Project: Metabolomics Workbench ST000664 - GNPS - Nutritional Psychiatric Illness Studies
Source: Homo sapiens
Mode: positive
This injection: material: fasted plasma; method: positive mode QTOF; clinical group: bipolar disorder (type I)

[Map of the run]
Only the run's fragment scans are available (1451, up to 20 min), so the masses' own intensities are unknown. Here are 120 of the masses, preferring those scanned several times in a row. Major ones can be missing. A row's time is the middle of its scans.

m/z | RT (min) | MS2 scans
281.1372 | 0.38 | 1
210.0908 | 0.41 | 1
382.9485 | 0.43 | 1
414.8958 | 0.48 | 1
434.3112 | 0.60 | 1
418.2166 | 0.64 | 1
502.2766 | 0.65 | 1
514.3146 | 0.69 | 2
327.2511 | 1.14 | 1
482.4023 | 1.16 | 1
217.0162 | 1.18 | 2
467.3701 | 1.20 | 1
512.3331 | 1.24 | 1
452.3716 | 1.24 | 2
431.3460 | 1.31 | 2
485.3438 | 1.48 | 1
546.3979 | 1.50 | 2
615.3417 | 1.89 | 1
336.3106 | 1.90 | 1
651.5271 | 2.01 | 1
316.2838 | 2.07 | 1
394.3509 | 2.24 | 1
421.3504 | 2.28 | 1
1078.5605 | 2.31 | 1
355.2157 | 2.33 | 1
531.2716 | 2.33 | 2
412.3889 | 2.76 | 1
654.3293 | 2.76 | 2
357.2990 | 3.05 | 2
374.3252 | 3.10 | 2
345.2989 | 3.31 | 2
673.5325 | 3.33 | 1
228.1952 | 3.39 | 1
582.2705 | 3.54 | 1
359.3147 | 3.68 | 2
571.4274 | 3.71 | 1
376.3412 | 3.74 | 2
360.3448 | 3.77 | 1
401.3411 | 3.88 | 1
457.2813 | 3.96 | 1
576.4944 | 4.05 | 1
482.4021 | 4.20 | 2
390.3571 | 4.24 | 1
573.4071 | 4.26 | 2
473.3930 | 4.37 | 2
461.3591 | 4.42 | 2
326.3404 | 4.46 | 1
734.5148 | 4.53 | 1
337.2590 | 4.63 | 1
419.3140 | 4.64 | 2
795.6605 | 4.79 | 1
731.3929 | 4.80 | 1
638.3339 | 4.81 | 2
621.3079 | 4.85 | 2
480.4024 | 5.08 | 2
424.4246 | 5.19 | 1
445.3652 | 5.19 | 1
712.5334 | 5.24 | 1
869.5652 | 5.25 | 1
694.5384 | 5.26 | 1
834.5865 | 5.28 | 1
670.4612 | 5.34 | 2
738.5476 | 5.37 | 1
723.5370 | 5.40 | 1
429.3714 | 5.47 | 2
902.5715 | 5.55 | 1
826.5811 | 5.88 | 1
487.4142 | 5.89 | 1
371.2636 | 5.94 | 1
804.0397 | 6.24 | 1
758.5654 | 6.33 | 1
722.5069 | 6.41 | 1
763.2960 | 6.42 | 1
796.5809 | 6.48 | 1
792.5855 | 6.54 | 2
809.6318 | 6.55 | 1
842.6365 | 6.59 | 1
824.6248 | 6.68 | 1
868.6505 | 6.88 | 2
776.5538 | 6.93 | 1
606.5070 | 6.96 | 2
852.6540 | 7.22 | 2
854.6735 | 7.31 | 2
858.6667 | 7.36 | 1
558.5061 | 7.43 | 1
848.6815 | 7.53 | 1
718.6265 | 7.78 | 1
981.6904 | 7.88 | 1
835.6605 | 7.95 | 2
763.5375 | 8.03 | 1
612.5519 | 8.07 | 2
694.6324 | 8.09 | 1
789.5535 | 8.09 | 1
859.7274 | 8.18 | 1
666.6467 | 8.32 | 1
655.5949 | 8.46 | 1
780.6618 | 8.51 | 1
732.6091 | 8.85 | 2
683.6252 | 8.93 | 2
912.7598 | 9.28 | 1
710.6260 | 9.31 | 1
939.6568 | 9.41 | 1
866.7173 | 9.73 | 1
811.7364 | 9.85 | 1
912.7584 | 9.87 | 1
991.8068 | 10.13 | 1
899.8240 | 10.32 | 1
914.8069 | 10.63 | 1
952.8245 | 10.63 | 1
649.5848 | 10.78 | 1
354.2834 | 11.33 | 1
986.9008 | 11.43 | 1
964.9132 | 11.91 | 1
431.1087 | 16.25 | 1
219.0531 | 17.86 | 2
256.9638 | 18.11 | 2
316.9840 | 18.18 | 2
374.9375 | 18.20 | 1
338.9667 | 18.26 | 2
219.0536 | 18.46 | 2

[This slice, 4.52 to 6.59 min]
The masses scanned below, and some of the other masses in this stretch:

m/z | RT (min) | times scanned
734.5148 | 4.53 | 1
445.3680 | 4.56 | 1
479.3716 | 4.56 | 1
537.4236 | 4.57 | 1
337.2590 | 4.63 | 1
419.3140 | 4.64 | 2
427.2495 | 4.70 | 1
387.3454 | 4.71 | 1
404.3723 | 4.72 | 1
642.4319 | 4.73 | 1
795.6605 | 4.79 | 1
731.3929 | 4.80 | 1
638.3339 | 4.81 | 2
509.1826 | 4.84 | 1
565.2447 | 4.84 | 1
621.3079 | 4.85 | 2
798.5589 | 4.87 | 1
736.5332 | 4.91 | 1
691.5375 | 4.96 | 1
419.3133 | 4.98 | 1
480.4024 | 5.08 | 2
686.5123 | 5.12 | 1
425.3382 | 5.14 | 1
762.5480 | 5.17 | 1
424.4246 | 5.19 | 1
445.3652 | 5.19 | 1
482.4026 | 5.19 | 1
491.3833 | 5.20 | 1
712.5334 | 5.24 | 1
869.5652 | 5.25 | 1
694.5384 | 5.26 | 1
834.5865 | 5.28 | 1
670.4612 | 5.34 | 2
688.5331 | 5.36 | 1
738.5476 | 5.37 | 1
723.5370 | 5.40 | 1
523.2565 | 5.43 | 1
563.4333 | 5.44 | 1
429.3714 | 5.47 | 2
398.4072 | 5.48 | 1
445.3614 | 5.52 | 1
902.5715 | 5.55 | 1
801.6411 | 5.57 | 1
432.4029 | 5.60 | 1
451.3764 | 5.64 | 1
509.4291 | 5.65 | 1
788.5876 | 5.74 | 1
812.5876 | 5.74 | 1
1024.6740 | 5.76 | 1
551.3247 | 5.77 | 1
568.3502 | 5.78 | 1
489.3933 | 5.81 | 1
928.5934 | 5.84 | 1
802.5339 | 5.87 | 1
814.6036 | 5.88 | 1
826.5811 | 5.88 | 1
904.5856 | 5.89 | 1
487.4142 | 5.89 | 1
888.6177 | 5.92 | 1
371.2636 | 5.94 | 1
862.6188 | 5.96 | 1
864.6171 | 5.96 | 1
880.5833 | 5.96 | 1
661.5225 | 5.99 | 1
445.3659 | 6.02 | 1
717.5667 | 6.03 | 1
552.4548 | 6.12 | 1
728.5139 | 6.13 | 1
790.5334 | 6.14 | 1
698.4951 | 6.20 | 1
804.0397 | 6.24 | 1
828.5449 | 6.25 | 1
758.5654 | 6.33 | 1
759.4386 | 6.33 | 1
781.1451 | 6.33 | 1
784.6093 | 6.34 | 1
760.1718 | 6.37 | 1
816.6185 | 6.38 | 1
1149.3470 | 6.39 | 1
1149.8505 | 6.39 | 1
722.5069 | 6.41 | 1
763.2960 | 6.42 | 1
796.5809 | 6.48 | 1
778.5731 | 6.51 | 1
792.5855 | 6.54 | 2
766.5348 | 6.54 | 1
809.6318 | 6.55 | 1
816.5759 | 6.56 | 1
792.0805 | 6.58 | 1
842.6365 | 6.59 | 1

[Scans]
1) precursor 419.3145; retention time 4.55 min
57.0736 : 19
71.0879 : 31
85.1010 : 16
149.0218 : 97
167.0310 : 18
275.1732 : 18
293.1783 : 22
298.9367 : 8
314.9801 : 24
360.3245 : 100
Ion formula C26H43O4+; adduct and structure open. This scan alone may not settle the call. Much of the strong signal is not assigned to this ion.

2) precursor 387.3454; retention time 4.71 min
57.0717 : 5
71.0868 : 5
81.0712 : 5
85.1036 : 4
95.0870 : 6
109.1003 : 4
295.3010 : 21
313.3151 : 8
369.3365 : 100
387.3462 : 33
Probably MG 20:0, C23H46O4, as [M+H]+. (p = 0.89).
Peak assignments: 71.0868 = C5H11+; 81.0712 = C6H9+; 295.3010 = C20H39O+ (loss of C3H8O3); 369.3365 = C23H45O3+ (loss of H2O); 387.3462 = C23H47O4+ (precursor)

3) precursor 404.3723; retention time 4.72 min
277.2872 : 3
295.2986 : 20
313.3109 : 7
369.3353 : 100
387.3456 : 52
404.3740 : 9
Elutes with scan 2, and the two masses fit one molecule, C23H46O4, as [M+H]+ there and [M+NH4]+ here. A weak lead: MG 20:0, C23H46O4, [M+NH4]+. (p = 0.52).
Peak assignments: 295.2986 = C20H39O+; 313.3109 = C20H41O2+ (loss of C3H9NO2); 369.3353 = C23H45O3+ (loss of H2O + NH3); 387.3456 = C23H47O4+ (loss of NH3); 404.3740 = C23H50NO4+ (precursor)

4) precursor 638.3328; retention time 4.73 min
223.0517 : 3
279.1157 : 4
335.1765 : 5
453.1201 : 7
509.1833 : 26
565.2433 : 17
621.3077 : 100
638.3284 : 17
Best ion formula, uncertain: C33H54NO7P2+. (p = 0.59).
Structure candidates for C33H50O7P2 [M+NH4]+, most likely first: CC(C)(C)c1ccc(OP2OCC3(CO2)COP(=O)(Oc2ccc(C(C)(C)C)cc2C(C)(C)C)OC3)c(C(C)(C)C)c1: 39%; something else: 61%
Peak assignments: 453.1201 = C21H27O7P2+ (loss of C12H27N); 509.1833 = C25H35O7P2+ (loss of C8H19N); 565.2433 = C29H43O7P2+ (loss of C4H11N); 621.3077 = C33H51O7P2+ (loss of NH3)

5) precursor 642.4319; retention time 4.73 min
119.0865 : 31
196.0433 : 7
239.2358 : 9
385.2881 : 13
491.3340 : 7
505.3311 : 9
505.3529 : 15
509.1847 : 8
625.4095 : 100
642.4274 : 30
Mass differences fit NH3 to 625.4095. Low-mass fragments fit 119.0865 C9H11+.

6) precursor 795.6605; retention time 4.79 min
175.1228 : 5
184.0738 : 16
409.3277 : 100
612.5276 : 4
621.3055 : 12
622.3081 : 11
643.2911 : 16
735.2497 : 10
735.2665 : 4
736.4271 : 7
Comes out with scan 2, and the two masses fit one molecule, C23H46O4, as [M+H]+ there and [2M+Na]+ here. That would make the ion C46H92NaO8+.
Peak assignments: 409.3277 = C23H46NaO4+

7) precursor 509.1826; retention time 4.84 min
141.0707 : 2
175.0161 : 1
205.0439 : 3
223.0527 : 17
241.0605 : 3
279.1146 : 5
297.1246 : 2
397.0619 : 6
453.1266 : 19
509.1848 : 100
Reads as metal adduct ion. (p = 0.66)

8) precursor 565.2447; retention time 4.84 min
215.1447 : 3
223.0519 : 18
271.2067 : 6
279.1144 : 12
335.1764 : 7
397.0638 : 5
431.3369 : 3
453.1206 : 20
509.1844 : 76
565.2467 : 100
Best ion formula, uncertain: C29H43O7P2+. (p = 0.58).
Peak assignments: 215.1447 = C15H19O+; 223.0519 = C11H12O3P+; 271.2067 = C19H27O+; 453.1206 = C21H27O7P2+ (loss of C8H16); 509.1844 = C25H35O7P2+ (loss of C4H8); 565.2467 = C29H43O7P2+ (precursor)

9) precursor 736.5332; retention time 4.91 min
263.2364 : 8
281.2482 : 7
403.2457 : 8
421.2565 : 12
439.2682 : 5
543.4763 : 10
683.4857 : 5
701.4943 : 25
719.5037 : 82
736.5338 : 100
Best ion formula, uncertain: C42H74NO9+. (p = 0.53).
Peak assignments: 263.2364 = C18H31O+; 281.2482 = C18H33O2+; 403.2457 = C24H35O5+; 421.2565 = C24H37O6+; 439.2682 = C24H39O7+; 543.4763 = C36H63O3+ (loss of C6H11NO6); 683.4857 = C42H67O7+ (loss of 2 H2O + NH3); 701.4943 = C42H69O8+ (loss of H2O + NH3); 719.5037 = C42H71O9+ (loss of NH3); 736.5338 = C42H74NO9+ (precursor)

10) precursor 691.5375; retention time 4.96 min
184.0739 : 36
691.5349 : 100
A weak lead: SM 32:1;O3, C37H75N2O7P, [M+H]+. (p = 0.68).
Peak assignments: 184.0739 = C5H15NO4P+; 691.5349 = C37H76N2O7P+ (precursor)

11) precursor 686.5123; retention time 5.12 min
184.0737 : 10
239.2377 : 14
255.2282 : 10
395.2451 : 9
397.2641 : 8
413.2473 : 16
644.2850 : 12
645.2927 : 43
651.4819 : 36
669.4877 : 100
Mass differences fit NH3 to 669.4877, H2O + NH3 to 651.4819.

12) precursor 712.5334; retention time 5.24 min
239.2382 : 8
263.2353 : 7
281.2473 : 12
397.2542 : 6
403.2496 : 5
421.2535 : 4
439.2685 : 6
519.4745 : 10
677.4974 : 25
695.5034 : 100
Mass differences fit H2O + NH3 to 677.4974.

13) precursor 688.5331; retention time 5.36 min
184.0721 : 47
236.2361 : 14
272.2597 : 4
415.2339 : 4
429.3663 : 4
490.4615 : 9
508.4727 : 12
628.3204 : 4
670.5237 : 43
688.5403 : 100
Mass differences fit H2O to 670.5237, C6H12O6 to 508.4727.

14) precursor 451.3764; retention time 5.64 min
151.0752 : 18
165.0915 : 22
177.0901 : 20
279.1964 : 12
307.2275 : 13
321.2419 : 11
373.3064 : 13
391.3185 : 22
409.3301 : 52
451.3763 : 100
Best ion formula, uncertain: C28H51O4+. This scan alone may not settle the call. (p = 0.73).
Peak assignments: 151.0752 = C9H11O2+; 165.0915 = C10H13O2+; 177.0901 = C11H13O2+; 279.1964 = C17H27O3+ (loss of C11H24O); 307.2275 = C19H31O3+ (loss of C9H20O); 321.2419 = C20H33O3+ (loss of C8H18O); 391.3185 = C25H43O3+ (loss of C3H8O); 409.3301 = C25H45O4+ (loss of C3H6); 451.3763 = C28H51O4+ (precursor)

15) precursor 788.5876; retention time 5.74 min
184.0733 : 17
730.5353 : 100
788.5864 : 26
Best ion formula, uncertain: C42H83N3O8P+. (p = 0.58).
Structure candidates for C42H82N3O8P [M+H]+, most likely first: CCCCCCCCCCCCCCCC(=O)OCC(COP(=O)([O-])OCC[N+](C)(C)C)OC(=O)CCCCCCCCCCCCC1(CCCC)N=N1: 14%; CCCCCCCCCCCCCCCCCC(=O)OCC(COP(=O)([O-])OCC[N+](C)(C)C)OC(=O)CCCCCCCCCCC1(CCCC)N=N1: 5%; CCCCCCCCCCCCCCCCCC(=O)OCC(COP(=O)([O-])OCC[N+](C)(C)C)OC(=O)CCCCC1(CCCCCCCCCC)N=N1: 3%; something else: 78%
Peak assignments: 184.0733 = C5H15NO4P+; 730.5353 = C40H77NO8P+ (loss of C2H6N2); 788.5864 = C42H83N3O8P+ (precursor)

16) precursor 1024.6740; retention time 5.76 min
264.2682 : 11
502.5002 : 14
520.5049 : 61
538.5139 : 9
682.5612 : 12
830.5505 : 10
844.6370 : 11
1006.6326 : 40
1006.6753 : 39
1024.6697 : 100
Best ion formula, uncertain: C52H98NO18+.

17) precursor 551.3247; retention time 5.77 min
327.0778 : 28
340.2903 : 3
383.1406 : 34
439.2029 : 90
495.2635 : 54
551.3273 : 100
[M+H]+ of C34H47O4P; best candidate, uncertain: bis(2,4-ditert-butylphenyl) phenyl phosphate, CC(C)(C)c1ccc(OP(=O)(Oc2ccccc2)Oc2ccc(C(C)(C)C)cc2C(C)(C)C)c(C(C)(C)C)c1. (p = 0.55). Likely class: Organic phosphoric acids and derivatives.
Structure candidates for C34H47O4P [M+H]+, most likely first: bis(2,4-ditert-butylphenyl) phenyl phosphate, CC(C)(C)c1ccc(OP(=O)(Oc2ccccc2)Oc2ccc(C(C)(C)C)cc2C(C)(C)C)c(C(C)(C)C)c1: 55%; something else: 45%
Peak assignments: 327.0778 = C18H16O4P+; 383.1406 = C22H24O4P+ (loss of C12H24); 439.2029 = C26H32O4P+ (loss of C8H16); 495.2635 = C30H40O4P+ (loss of C4H8); 551.3273 = C34H48O4P+ (precursor)

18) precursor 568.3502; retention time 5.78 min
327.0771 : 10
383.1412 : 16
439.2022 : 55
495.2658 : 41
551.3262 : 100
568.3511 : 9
Appears at about the same time as scan 17, and together they fit one molecule, C34H47O4P, as [M+H]+ there and [M+NH4]+ here. That would make the ion C34H51NO4P+.
Structure candidates for C34H47O4P [M+NH4]+, most likely first: bis(2,4-ditert-butylphenyl) phenyl phosphate, CC(C)(C)c1ccc(OP(=O)(Oc2ccccc2)Oc2ccc(C(C)(C)C)cc2C(C)(C)C)c(C(C)(C)C)c1: 22%; CC(C)(C)c1ccc(OP(=O)(Oc2ccc(C(C)(C)C)cc2)Oc2ccc(C(C)(C)C)cc2C(C)(C)C)cc1 (in silico): 12%; something else: 66%
Peak assignments: 327.0771 = C18H16O4P+; 383.1412 = C22H24O4P+ (loss of C12H27N); 439.2022 = C26H32O4P+ (loss of C8H19N); 495.2658 = C30H40O4P+ (loss of C4H11N); 551.3262 = C34H48O4P+ (loss of NH3); 568.3511 = C34H51NO4P+ (precursor)

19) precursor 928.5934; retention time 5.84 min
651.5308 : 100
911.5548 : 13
A weak lead: PI 40:6, C49H83O13P, [M+NH4]+. (p = 0.58)

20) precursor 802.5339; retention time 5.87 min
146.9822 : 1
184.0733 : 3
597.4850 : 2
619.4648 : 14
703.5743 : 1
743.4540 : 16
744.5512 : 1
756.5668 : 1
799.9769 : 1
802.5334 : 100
Best ion formula, uncertain: C44H78NNaO8P+. (p = 0.87). Likely class: Glycerophospholipids.
Peak assignments: 146.9822 = C2H5NaO4P+; 802.5334 = C44H78NNaO8P+ (precursor)

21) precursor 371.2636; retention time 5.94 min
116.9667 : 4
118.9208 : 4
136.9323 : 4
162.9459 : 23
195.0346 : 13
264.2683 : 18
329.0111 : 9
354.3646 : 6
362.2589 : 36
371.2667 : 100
Unknown.

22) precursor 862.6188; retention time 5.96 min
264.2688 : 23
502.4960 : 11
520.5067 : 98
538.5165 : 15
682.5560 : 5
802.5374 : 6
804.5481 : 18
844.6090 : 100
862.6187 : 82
A weak lead: Hex2Cer 34:1;O2, C46H87NO13, [M+H]+. (p = 0.67).
Peak assignments: 264.2688 = C18H34N+; 502.4960 = C34H64NO+; 520.5067 = C34H66NO2+; 538.5165 = C34H68NO3+; 804.5481 = C42H78NO13+ (loss of C4H10); 844.6090 = C46H86NO12+ (loss of H2O); 862.6187 = C46H88NO13+ (precursor)

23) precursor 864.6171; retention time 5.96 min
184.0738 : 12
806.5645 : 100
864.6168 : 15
Probably Hex2Cer 34:1;O2, C46H87NO13, as [M+H]+. The selected precursor is its M+2 isotope peak. (p = 0.72)

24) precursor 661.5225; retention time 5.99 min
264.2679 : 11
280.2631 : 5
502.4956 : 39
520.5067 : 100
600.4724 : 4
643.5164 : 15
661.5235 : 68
Probably PE-Cer 34:1;O2, C36H73N2O6P, as [M+H]+. (p = 0.73).
Peak assignments: 264.2679 = C18H34N+; 280.2631 = C18H34NO+; 502.4956 = C34H64NO+; 520.5067 = C34H66NO2+ (loss of C2H8NO4P); 600.4724 = C34H67NO5P+ (loss of C2H7NO); 643.5164 = C36H72N2O5P+ (loss of H2O); 661.5235 = C36H74N2O6P+ (precursor)

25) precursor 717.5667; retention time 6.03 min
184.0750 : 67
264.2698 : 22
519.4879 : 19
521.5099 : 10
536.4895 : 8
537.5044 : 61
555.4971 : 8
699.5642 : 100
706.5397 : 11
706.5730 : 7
Mass differences fit H2O to 699.5642, C6H12O6 to 537.5044.

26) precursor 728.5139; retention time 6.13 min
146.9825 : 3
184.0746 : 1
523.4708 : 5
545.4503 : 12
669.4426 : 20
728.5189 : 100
C38H76NNaO8P+; most likely C38H76NO8P as [M+Na]+. No structure assigned. (p = 0.75). Likely class: Glycerophospholipids.
Peak assignments: 146.9825 = C2H5NaO4P+; 669.4426 = C35H67NaO8P+ (loss of C3H9N); 728.5189 = C38H76NNaO8P+ (precursor)

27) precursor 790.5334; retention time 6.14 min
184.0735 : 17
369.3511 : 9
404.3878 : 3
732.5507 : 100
Best ion formula, uncertain: C43H78NNaO8P+. This scan alone may not settle the call.

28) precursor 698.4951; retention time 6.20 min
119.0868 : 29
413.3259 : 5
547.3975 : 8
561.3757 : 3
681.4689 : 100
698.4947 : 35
Best ion formula, uncertain: C42H68NO7+. (p = 0.58).
Structure candidates for C42H64O7 [M+NH4]+, most likely first: CCCCCCCCCCCCCCCCCC(=O)OCC(O)C1OC(c2ccc(C)c(C)c2)OC2COC(c3ccc(C)c(C)c3)OC21: 14%; something else: 86%
Peak assignments: 119.0868 = C9H11+; 413.3259 = C24H45O5+; 547.3975 = C33H55O6+ (loss of C9H13NO); 681.4689 = C42H65O7+ (loss of NH3); 698.4947 = C42H68NO7+ (precursor)

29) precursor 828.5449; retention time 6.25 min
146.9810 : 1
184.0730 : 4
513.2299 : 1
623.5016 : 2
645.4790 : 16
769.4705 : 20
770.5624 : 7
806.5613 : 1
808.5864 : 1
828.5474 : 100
Ion formula C46H80NNaO8P+; adduct and structure open.

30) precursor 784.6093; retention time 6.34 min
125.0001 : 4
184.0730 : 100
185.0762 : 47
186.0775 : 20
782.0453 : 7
C45H87NO7P+; most likely C45H86NO7P as [M+H]+. No structure assigned. This scan alone may not settle the call. (p = 0.76).
Peak assignments: 125.0001 = C2H6O4P+; 184.0730 = C5H15NO4P+

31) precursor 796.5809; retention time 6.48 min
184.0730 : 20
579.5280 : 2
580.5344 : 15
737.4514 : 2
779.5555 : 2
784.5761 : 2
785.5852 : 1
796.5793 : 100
Best ion formula, uncertain: C45H83NO8P+. (p = 0.65).
Peak assignments: 184.0730 = C5H15NO4P+; 779.5555 = C45H80O8P+ (loss of NH3); 796.5793 = C45H83NO8P+ (precursor)

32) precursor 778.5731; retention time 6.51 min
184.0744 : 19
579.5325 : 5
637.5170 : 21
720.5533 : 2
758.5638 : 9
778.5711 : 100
Best ion formula, uncertain: C45H81NO7P+. This scan alone may not settle the call. (p = 0.63).
Peak assignments: 579.5325 = C37H71O4+ (loss of C8H10NO3P); 778.5711 = C45H81NO7P+ (precursor)

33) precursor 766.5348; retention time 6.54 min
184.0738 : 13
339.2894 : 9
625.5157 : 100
Ion formula C43H77NO8P+; adduct and structure open.

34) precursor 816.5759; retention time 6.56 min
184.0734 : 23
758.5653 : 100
Probably PC O-40:8, C48H82NO7P, as [M+H]+. (p = 0.73).
Peak assignments: 184.0734 = C5H15NO4P+

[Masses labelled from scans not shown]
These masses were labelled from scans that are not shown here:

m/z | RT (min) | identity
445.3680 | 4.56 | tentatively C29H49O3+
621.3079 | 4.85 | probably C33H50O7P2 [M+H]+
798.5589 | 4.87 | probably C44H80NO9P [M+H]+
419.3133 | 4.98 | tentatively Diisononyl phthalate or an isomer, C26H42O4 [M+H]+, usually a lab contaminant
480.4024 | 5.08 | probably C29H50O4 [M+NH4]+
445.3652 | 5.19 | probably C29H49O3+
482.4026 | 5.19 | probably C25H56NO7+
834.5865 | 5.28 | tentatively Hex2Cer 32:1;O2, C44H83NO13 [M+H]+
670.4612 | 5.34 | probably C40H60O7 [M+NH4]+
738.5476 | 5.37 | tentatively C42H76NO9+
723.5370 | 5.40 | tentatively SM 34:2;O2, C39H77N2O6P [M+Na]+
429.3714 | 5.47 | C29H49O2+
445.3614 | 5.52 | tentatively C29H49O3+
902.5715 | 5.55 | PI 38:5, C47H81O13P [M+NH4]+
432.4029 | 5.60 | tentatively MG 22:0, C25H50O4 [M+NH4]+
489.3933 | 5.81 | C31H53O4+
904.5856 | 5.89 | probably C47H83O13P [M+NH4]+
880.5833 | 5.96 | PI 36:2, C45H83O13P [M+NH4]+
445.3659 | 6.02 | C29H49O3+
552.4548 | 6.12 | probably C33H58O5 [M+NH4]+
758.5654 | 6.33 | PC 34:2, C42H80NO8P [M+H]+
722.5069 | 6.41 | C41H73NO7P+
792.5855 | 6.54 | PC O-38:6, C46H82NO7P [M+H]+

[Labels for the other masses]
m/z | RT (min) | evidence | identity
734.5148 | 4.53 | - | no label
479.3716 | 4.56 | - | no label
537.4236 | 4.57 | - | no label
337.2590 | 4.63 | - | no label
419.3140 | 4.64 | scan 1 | probably C26H43O4+ (the spectrum may be mixed)
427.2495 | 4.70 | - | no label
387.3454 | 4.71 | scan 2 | likely MG 20:0, C23H46O4 [M+H]+
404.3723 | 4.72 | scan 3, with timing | probably [M+NH4]+ of the molecule that gives 387.3454 (likely MG 20:0)
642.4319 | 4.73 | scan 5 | no label
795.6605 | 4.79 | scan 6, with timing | probably [2M+Na]+ of the molecule that gives 387.3454 (likely MG 20:0)
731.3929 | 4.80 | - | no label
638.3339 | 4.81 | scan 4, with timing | probably [M+NH4]+ of the molecule that gives 621.3079 (C33H50O7P2)
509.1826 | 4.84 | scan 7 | probably a metal adduct ion
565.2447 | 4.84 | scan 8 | tentatively C29H43O7P2+
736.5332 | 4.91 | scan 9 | tentatively C42H74NO9+
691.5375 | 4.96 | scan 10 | tentatively SM 32:1;O3, C37H75N2O7P [M+H]+
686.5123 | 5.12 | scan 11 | no label
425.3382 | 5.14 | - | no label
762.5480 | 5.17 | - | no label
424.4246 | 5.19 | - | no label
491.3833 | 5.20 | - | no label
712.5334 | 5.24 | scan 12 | no label
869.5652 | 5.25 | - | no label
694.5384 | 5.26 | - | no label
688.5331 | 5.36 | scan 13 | no label
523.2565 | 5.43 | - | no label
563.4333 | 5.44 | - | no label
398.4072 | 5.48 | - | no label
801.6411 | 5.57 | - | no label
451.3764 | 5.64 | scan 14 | tentatively C28H51O4+
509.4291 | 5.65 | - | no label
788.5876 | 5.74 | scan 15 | tentatively C42H83N3O8P+
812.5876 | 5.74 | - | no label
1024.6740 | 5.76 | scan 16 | tentatively C52H98NO18+
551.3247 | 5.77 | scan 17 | tentatively bis(2,4-ditert-butylphenyl) phenyl phosphate, C34H47O4P [M+H]+, usually a lab contaminant
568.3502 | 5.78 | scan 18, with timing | probably [M+NH4]+ of the molecule that gives 551.3247 (tentatively bis(2,4-ditert-butylphenyl) phenyl phosphate), usually a lab contaminant
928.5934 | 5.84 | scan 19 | tentatively PI 40:6, C49H83O13P [M+NH4]+
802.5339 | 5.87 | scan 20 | tentatively C44H78NNaO8P+
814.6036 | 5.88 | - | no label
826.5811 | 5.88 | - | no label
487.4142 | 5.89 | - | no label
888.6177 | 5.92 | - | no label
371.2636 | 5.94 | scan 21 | no label
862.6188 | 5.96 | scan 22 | tentatively Hex2Cer 34:1;O2, C46H87NO13 [M+H]+
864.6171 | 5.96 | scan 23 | perhaps an isotope peak of C46H88NO13+
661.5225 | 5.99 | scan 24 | likely PE-Cer 34:1;O2, C36H73N2O6P [M+H]+
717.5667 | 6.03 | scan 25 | no label
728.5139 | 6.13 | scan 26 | probably C38H76NO8P [M+Na]+
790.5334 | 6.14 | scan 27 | tentatively C43H78NNaO8P+
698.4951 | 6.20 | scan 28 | tentatively C42H68NO7+
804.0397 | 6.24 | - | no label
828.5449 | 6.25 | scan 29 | probably C46H80NNaO8P+
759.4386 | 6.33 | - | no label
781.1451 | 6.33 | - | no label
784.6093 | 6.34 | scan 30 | probably C45H86NO7P [M+H]+
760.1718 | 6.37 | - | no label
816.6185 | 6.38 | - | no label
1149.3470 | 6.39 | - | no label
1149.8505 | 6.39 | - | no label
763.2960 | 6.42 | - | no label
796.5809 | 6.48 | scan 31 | tentatively C45H83NO8P+
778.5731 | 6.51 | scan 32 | tentatively C45H81NO7P+
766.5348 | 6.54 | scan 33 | probably C43H77NO8P+
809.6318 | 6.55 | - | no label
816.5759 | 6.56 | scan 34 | likely PC O-40:8, C48H82NO7P [M+H]+
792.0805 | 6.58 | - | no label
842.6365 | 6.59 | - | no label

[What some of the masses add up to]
- At 4.71 min, 3 masses probably come from one molecule, likely MG 20:0 (C23H46O4): 387.3454 [M+H]+, 404.3723 [M+NH4]+ and 795.6605 [2M+Na]+.
- At 4.85 min, 2 masses probably come from one molecule, C33H50O7P2: 621.3079 [M+H]+ and 638.3339 [M+NH4]+.
- At 5.77 min, 2 masses probably come from one molecule, tentatively bis(2,4-ditert-butylphenyl) phenyl phosphate (C34H47O4P), usually a lab contaminant: 551.3247 [M+H]+ and 568.3502 [M+NH4]+.